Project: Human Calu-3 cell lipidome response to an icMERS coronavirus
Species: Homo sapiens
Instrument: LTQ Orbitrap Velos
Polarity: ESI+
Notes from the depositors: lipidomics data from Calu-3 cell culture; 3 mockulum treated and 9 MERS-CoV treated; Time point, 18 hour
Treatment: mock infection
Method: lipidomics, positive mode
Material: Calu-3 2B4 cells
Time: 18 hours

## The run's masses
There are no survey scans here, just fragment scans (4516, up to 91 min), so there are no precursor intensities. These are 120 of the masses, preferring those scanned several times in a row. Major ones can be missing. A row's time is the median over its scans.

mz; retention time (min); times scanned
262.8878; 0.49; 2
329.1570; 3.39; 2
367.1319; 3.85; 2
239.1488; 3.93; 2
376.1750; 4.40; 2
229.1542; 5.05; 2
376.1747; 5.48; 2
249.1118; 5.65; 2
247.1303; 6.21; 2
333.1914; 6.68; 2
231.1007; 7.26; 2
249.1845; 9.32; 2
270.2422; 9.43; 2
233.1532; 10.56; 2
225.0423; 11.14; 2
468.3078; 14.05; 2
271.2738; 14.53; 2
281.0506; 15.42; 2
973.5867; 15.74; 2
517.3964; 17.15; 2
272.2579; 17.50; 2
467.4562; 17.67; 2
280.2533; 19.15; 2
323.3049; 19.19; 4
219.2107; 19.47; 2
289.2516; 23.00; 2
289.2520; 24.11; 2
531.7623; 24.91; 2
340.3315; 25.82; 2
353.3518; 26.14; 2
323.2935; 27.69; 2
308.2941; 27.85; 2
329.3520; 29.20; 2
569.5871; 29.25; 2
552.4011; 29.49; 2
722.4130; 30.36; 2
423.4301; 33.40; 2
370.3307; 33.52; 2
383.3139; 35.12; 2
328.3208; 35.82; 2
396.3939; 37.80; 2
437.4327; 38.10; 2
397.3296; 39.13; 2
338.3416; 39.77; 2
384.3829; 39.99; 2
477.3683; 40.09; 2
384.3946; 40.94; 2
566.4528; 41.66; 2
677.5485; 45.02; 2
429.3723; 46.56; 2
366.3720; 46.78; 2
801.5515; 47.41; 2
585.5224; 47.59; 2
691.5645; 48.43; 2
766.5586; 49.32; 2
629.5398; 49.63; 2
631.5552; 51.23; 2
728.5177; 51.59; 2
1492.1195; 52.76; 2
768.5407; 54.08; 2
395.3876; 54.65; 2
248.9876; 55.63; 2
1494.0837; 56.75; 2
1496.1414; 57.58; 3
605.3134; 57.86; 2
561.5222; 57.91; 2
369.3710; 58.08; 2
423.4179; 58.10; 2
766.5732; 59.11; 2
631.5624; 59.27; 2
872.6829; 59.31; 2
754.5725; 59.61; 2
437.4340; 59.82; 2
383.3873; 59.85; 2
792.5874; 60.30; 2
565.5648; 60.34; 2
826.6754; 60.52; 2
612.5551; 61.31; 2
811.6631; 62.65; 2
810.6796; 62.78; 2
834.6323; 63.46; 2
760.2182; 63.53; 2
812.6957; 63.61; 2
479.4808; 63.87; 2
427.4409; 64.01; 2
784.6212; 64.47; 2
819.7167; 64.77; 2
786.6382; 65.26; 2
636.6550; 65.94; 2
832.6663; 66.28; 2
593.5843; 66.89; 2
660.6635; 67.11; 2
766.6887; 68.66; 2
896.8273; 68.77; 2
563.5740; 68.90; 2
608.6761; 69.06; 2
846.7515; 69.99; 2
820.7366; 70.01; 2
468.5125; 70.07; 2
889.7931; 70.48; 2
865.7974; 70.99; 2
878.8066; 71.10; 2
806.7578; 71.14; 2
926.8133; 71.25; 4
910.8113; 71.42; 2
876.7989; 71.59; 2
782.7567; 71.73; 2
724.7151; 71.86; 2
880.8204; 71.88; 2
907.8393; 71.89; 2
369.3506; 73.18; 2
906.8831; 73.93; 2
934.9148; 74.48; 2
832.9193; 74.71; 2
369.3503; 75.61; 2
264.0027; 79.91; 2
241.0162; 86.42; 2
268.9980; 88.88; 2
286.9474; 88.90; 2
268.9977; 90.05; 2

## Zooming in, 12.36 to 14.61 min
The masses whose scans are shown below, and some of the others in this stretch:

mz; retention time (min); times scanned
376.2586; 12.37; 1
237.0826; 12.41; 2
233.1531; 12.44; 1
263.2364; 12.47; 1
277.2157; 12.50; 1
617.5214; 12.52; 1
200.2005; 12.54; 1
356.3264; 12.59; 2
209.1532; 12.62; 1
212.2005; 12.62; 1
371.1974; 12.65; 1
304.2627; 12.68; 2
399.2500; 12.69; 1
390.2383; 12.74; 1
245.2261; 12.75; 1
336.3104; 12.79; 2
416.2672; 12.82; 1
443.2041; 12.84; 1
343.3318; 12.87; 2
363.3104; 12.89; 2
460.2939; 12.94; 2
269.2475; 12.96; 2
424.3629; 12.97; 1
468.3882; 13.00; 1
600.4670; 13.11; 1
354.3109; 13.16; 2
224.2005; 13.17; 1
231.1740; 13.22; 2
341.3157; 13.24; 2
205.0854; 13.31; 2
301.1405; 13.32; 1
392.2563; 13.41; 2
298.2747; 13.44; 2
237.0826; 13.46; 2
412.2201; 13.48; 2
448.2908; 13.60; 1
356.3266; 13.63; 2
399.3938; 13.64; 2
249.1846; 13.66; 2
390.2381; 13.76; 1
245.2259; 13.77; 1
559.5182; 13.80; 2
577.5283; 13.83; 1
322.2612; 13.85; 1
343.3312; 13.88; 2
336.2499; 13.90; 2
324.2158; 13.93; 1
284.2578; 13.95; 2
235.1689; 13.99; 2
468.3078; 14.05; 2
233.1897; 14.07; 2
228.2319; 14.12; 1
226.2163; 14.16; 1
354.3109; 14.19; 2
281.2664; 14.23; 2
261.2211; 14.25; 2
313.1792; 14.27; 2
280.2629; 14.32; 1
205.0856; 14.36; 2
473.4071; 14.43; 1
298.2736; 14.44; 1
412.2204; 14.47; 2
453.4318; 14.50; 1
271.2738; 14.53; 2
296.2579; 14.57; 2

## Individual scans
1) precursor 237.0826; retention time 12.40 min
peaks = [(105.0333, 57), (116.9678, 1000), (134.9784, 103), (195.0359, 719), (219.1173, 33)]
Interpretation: Reads as inorganic or metal-containing ion. Estimated probability 0.93.

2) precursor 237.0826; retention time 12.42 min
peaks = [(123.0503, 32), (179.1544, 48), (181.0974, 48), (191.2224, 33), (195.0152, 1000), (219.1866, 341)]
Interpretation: Reads as inorganic or metal-containing ion. A better scan would help confirm this. Estimated probability 0.91.

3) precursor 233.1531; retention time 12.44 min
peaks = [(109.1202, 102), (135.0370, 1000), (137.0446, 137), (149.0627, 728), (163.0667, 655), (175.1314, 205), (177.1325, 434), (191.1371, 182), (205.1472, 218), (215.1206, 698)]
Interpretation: The ion is C15H21O2+. A better scan would help confirm this. Much of the strong signal is not assigned to this ion.

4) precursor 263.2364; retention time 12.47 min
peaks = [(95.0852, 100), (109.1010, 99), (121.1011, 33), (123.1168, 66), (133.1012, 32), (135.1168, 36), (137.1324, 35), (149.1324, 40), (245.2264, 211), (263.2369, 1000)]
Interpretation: The ion is C18H31O+. Estimated probability 1.00.

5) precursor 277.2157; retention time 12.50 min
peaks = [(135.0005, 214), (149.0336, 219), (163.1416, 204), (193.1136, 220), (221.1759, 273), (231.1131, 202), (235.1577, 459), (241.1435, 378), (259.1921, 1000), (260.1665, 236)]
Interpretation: The ion is C18H29O2+. A better scan would help confirm this. Much of the strong signal is not assigned to this ion.

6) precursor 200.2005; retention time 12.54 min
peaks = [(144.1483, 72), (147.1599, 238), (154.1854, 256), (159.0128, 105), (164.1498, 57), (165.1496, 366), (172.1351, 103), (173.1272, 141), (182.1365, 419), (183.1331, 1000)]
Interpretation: Ion formula probably C12H26NO+.

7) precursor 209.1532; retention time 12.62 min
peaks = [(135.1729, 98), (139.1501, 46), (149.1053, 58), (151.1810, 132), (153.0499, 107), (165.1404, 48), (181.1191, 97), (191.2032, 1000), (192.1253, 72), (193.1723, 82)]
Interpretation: Ion formula probably C13H21O2+. A better scan would help confirm this. Much of the strong signal is not assigned to this ion.

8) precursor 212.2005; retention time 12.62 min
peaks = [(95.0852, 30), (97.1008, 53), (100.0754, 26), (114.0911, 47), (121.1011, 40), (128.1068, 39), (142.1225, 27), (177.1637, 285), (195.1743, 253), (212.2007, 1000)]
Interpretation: Fragment formulas: 195.1743 C13H23O+, 177.1637 C13H21+, 114.0911 C6H12NO+, 97.1008 C7H13+. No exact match. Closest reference: delta-Tridecalactone, CCCCCCCCC1CCCC(=O)O1 ([M+H]+ 213.1849), shifted by -0.9840 (+HN -O). (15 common, 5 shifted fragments) Formula C13H25NO, [M+H]+. Probably O replaced by NH (such as acid to amide); the site is not known. The link is tentative.

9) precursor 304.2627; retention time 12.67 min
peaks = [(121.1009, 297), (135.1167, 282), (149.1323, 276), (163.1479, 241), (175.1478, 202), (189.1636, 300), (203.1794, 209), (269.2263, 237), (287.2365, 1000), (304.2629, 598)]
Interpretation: Losses from the precursor: NH3 to 287.2365, H2O + NH3 to 269.2263. Fragments: 287.2365 C20H31O+, 189.1636 C14H21+, 163.1479 C12H19+, 149.1323 C11H17+, 135.1167 C10H15+, 121.1009 C9H13+. C20H34NO+; most likely C20H33NO as [M+H]+. No structure assigned. Estimated probability 0.96. Likely class: Fatty Acyls.

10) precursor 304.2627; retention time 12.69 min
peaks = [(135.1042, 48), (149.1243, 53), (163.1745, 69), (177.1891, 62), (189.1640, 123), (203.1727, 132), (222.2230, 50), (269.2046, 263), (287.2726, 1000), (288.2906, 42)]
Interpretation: Ion formula probably C20H34NO+. Much of the strong signal is not assigned to this ion.

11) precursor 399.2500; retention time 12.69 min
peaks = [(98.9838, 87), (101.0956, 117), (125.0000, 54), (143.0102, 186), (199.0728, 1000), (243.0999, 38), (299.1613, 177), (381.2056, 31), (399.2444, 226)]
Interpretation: Level 3: C18H39O7P | [M+H]+ | Tri(butoxyethyl)phosphate or isomer | CCCCOCCOP(=O)(OCCOCCCC)OCCOCCCC

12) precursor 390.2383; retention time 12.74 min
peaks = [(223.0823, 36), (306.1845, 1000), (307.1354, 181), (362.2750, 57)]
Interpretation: Candidate ion formulas, none certain: C21H32N3O4+ 0.16.

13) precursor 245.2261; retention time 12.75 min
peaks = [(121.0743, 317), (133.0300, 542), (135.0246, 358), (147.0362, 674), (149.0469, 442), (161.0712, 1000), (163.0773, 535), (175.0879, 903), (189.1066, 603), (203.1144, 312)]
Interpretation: The ion is C18H29+. A better scan would help confirm this. Much of the strong signal is not assigned to this ion.

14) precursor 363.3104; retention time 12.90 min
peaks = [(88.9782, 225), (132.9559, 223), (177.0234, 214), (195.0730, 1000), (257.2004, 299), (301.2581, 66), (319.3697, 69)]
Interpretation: The ion is C20H43O5+. A better scan would help confirm this. Much of the strong signal is not assigned to this ion.

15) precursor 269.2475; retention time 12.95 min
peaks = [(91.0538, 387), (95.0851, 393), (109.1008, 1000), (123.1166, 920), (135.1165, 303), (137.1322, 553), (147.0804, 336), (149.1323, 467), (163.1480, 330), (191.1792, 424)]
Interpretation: Assigned product ions: 137.1322 C10H17+, 123.1166 C9H15+, 109.1008 C8H13+. C17H33O2+; most likely C17H32O2 as [M+H]+. No structure assigned. Estimated probability 0.85.

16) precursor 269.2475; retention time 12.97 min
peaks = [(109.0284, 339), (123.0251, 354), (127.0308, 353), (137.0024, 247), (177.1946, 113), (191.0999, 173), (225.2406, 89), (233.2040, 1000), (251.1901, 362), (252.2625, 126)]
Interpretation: The ion is C17H33O2+. A better scan would help confirm this. Much of the strong signal is not assigned to this ion.

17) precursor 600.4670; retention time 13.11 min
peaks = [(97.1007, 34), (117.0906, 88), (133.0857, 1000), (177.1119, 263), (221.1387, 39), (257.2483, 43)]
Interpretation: Fragment formulas: 177.1119 C8H17O4+, 133.0857 C6H13O3+. [M+NH4]+ of C30H62O10; probably Polidocanol, CCCCCCCCCCCCOCCOCCOCCOCCOCCOCCOCCOCCOCCO or a near isomer. Estimated probability 0.89. Likely class: Organooxygen compounds.

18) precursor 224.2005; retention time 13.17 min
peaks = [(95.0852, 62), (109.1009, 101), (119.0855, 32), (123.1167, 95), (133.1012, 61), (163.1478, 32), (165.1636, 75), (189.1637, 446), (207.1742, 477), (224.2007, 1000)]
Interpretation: The ion is C14H26NO+. Estimated probability 0.99.

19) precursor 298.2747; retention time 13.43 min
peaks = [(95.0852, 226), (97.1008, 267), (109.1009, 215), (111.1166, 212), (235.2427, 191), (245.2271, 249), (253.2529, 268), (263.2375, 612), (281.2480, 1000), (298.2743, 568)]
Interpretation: The ion is C18H36NO2+. Estimated probability 0.98.

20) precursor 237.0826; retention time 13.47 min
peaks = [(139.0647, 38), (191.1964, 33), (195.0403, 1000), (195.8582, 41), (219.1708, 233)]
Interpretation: Reads as inorganic or metal-containing ion. A better scan would help confirm this. Estimated probability 0.91.

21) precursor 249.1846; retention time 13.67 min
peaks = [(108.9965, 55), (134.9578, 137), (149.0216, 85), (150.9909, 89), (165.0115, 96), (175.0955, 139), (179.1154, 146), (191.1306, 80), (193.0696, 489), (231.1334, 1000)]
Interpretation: The ion is C16H25O2+. A better scan would help confirm this. Much of the strong signal is not assigned to this ion.

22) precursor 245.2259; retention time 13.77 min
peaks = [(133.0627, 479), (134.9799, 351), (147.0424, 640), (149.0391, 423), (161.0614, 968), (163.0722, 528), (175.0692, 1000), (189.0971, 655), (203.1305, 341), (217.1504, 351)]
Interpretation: The ion is C18H29+. A better scan would help confirm this. Much of the strong signal is not assigned to this ion.

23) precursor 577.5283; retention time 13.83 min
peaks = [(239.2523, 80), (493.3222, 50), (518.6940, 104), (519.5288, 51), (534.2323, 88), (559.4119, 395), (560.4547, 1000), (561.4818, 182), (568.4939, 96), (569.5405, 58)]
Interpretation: Ion formula probably C36H69N2O3+. This ion alone may not settle the call. Much of the strong signal is not assigned to this ion.

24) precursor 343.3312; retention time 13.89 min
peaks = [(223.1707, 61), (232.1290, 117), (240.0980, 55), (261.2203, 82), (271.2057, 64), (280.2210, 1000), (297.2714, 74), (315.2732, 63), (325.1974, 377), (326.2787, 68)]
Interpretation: Ion formula probably C20H43N2O2+. A better scan would help confirm this.

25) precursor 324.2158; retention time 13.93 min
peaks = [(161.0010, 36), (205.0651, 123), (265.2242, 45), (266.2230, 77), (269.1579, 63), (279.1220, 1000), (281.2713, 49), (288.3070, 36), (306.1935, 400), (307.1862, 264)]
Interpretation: Ion formula probably C18H30NO4+. Much of the strong signal is not assigned to this ion.

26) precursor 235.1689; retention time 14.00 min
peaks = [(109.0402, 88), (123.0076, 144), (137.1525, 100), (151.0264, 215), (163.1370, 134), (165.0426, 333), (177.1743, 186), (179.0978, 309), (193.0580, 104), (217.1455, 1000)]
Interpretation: The ion is C15H23O2+. A better scan would help confirm this. Much of the strong signal is not assigned to this ion.

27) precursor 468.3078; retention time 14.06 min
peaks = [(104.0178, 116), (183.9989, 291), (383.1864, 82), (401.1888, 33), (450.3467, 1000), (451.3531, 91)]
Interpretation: Ion formula probably C22H47NO7P+. A better scan would help confirm this. Much of the strong signal is not assigned to this ion.

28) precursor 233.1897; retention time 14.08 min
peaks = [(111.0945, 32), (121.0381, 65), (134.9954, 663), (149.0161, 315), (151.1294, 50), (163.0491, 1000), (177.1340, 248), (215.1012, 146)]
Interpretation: The ion is C16H25O+. A better scan would help confirm this. Much of the strong signal is not assigned to this ion.

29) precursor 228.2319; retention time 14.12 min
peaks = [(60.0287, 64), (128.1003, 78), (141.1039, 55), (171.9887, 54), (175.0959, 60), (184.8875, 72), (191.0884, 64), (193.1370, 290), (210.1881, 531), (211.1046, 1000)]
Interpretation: Ion formula probably C14H30NO+. A better scan would help confirm this.

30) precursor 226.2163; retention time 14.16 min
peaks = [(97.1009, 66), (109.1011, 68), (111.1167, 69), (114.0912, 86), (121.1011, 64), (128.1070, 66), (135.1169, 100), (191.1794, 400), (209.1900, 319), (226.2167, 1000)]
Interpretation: The ion is C14H28NO+. Estimated probability 0.92.

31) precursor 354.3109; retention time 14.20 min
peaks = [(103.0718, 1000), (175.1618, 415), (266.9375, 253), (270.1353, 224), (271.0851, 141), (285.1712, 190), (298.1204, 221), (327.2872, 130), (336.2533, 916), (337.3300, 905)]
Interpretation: Reads as siloxane background ion. A better scan would help confirm this. Estimated probability 0.93.

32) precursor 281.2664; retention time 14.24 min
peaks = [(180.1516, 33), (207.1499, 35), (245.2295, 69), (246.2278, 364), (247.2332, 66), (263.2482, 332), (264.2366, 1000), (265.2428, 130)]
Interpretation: Ion formula probably C18H34NO+. The selected precursor is its M+1 isotope peak.

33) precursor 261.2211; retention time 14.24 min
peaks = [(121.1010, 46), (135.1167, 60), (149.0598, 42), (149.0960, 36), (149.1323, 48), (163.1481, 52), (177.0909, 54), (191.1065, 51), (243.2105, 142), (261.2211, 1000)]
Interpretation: The ion is C18H29O+. Estimated probability 1.00.

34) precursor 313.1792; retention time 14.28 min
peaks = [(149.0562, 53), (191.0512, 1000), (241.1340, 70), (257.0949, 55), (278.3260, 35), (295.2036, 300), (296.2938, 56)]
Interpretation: The ion is C20H25O3+. A better scan would help confirm this. Much of the strong signal is not assigned to this ion.

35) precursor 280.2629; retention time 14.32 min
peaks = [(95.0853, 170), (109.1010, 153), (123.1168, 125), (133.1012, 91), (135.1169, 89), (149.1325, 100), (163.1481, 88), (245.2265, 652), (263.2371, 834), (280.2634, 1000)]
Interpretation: Losses from the precursor: NH3 to 263.2371, H2O + NH3 to 245.2265. Tentatively the lipid FA 18:2 amide (C18H33NO, [M+H]+). Estimated probability 0.67.

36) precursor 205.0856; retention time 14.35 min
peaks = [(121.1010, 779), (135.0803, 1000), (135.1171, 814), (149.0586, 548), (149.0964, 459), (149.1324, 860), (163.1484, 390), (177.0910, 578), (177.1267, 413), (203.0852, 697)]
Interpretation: Losses from the precursor: CO to 177.0910. The ion is C12H13O3+.

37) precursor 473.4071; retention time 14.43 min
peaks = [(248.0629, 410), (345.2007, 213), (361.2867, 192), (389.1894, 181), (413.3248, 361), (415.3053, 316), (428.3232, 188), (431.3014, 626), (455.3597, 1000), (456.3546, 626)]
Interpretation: Ion formula probably C28H54N2NaO2+. This ion alone may not settle the call.

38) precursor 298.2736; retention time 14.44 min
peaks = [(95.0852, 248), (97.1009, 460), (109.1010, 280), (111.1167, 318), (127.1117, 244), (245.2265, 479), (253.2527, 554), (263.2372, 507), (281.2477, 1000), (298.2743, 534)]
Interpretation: The ion is C18H36NO2+. Estimated probability 0.91.

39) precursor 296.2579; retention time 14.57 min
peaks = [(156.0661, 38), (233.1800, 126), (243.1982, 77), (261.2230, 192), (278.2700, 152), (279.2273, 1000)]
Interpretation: Ion formula probably C18H34NO2+.

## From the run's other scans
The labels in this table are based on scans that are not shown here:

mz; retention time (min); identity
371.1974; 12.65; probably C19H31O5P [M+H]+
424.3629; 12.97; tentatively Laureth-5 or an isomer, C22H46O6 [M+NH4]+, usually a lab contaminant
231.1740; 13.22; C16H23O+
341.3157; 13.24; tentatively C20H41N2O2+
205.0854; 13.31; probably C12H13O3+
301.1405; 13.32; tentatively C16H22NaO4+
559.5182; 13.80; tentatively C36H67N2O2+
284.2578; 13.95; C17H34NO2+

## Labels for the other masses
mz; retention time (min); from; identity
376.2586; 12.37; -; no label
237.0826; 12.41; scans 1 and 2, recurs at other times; probably an inorganic or metal-containing ion (perhaps background, or a peak's tail)
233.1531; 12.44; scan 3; probably C15H21O2+ (the spectrum may be mixed)
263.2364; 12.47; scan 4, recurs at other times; C18H31O+ (perhaps background, or a peak's tail)
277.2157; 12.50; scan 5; probably C18H29O2+ (the spectrum may be mixed)
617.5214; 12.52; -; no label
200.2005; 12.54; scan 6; tentatively C12H26NO+
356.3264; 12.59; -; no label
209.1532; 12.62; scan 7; tentatively C13H21O2+ (the spectrum may be mixed)
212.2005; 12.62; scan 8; probably C13H25NO [M+H]+
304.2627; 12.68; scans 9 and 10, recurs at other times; probably C20H33NO [M+H]+ (perhaps background, or a peak's tail)
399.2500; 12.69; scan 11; tentatively Tri(butoxyethyl)phosphate or an isomer, C18H39O7P [M+H]+, usually a lab contaminant
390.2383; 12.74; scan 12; no label
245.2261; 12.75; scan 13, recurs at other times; probably C18H29+ (the spectrum may be mixed) (perhaps background, or a peak's tail)
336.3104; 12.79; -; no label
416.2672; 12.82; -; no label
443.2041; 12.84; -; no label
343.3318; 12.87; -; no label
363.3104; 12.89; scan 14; probably C20H43O5+ (the spectrum may be mixed)
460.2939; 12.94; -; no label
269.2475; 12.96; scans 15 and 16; probably C17H32O2 [M+H]+
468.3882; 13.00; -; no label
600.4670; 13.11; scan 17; likely Polidocanol or an isomer, C30H62O10 [M+NH4]+, usually a lab contaminant
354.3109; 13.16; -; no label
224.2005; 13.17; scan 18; C14H26NO+
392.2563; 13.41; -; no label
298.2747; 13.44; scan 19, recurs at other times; C18H36NO2+ (perhaps background, or a peak's tail)
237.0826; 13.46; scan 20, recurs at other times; probably an inorganic or metal-containing ion (perhaps background, or a peak's tail)
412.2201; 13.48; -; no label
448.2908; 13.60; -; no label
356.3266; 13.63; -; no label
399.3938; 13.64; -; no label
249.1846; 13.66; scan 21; probably C16H25O2+ (the spectrum may be mixed)
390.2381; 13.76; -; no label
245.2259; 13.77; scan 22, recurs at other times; probably C18H29+ (the spectrum may be mixed) (perhaps background, or a peak's tail)
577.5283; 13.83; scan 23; tentatively C36H69N2O3+ (the spectrum may be mixed)
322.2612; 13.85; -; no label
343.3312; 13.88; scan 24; tentatively C20H43N2O2+
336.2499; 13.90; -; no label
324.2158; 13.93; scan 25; tentatively C18H30NO4+ (the spectrum may be mixed)
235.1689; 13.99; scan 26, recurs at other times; probably C15H23O2+ (the spectrum may be mixed) (perhaps background, or a peak's tail)
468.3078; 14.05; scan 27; tentatively C22H47NO7P+ (the spectrum may be mixed)
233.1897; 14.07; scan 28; probably C16H25O+ (the spectrum may be mixed)
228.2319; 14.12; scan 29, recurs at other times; tentatively C14H30NO+ (perhaps background, or a peak's tail)
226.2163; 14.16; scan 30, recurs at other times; C14H28NO+ (perhaps background, or a peak's tail)
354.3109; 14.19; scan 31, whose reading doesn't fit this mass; no label
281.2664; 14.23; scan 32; perhaps an isotope peak of C18H34NO+
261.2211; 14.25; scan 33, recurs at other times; C18H29O+ (perhaps background, or a peak's tail)
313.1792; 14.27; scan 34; probably C20H25O3+ (the spectrum may be mixed)
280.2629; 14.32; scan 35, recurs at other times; tentatively FA 18:2 amide, C18H33NO [M+H]+ (perhaps background, or a peak's tail)
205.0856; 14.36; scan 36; probably C12H13O3+
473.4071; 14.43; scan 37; tentatively C28H54N2NaO2+
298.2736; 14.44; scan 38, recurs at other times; C18H36NO2+ (perhaps background, or a peak's tail)
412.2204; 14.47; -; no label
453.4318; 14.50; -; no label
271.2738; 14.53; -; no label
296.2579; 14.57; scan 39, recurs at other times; tentatively C18H34NO2+ (perhaps background, or a peak's tail)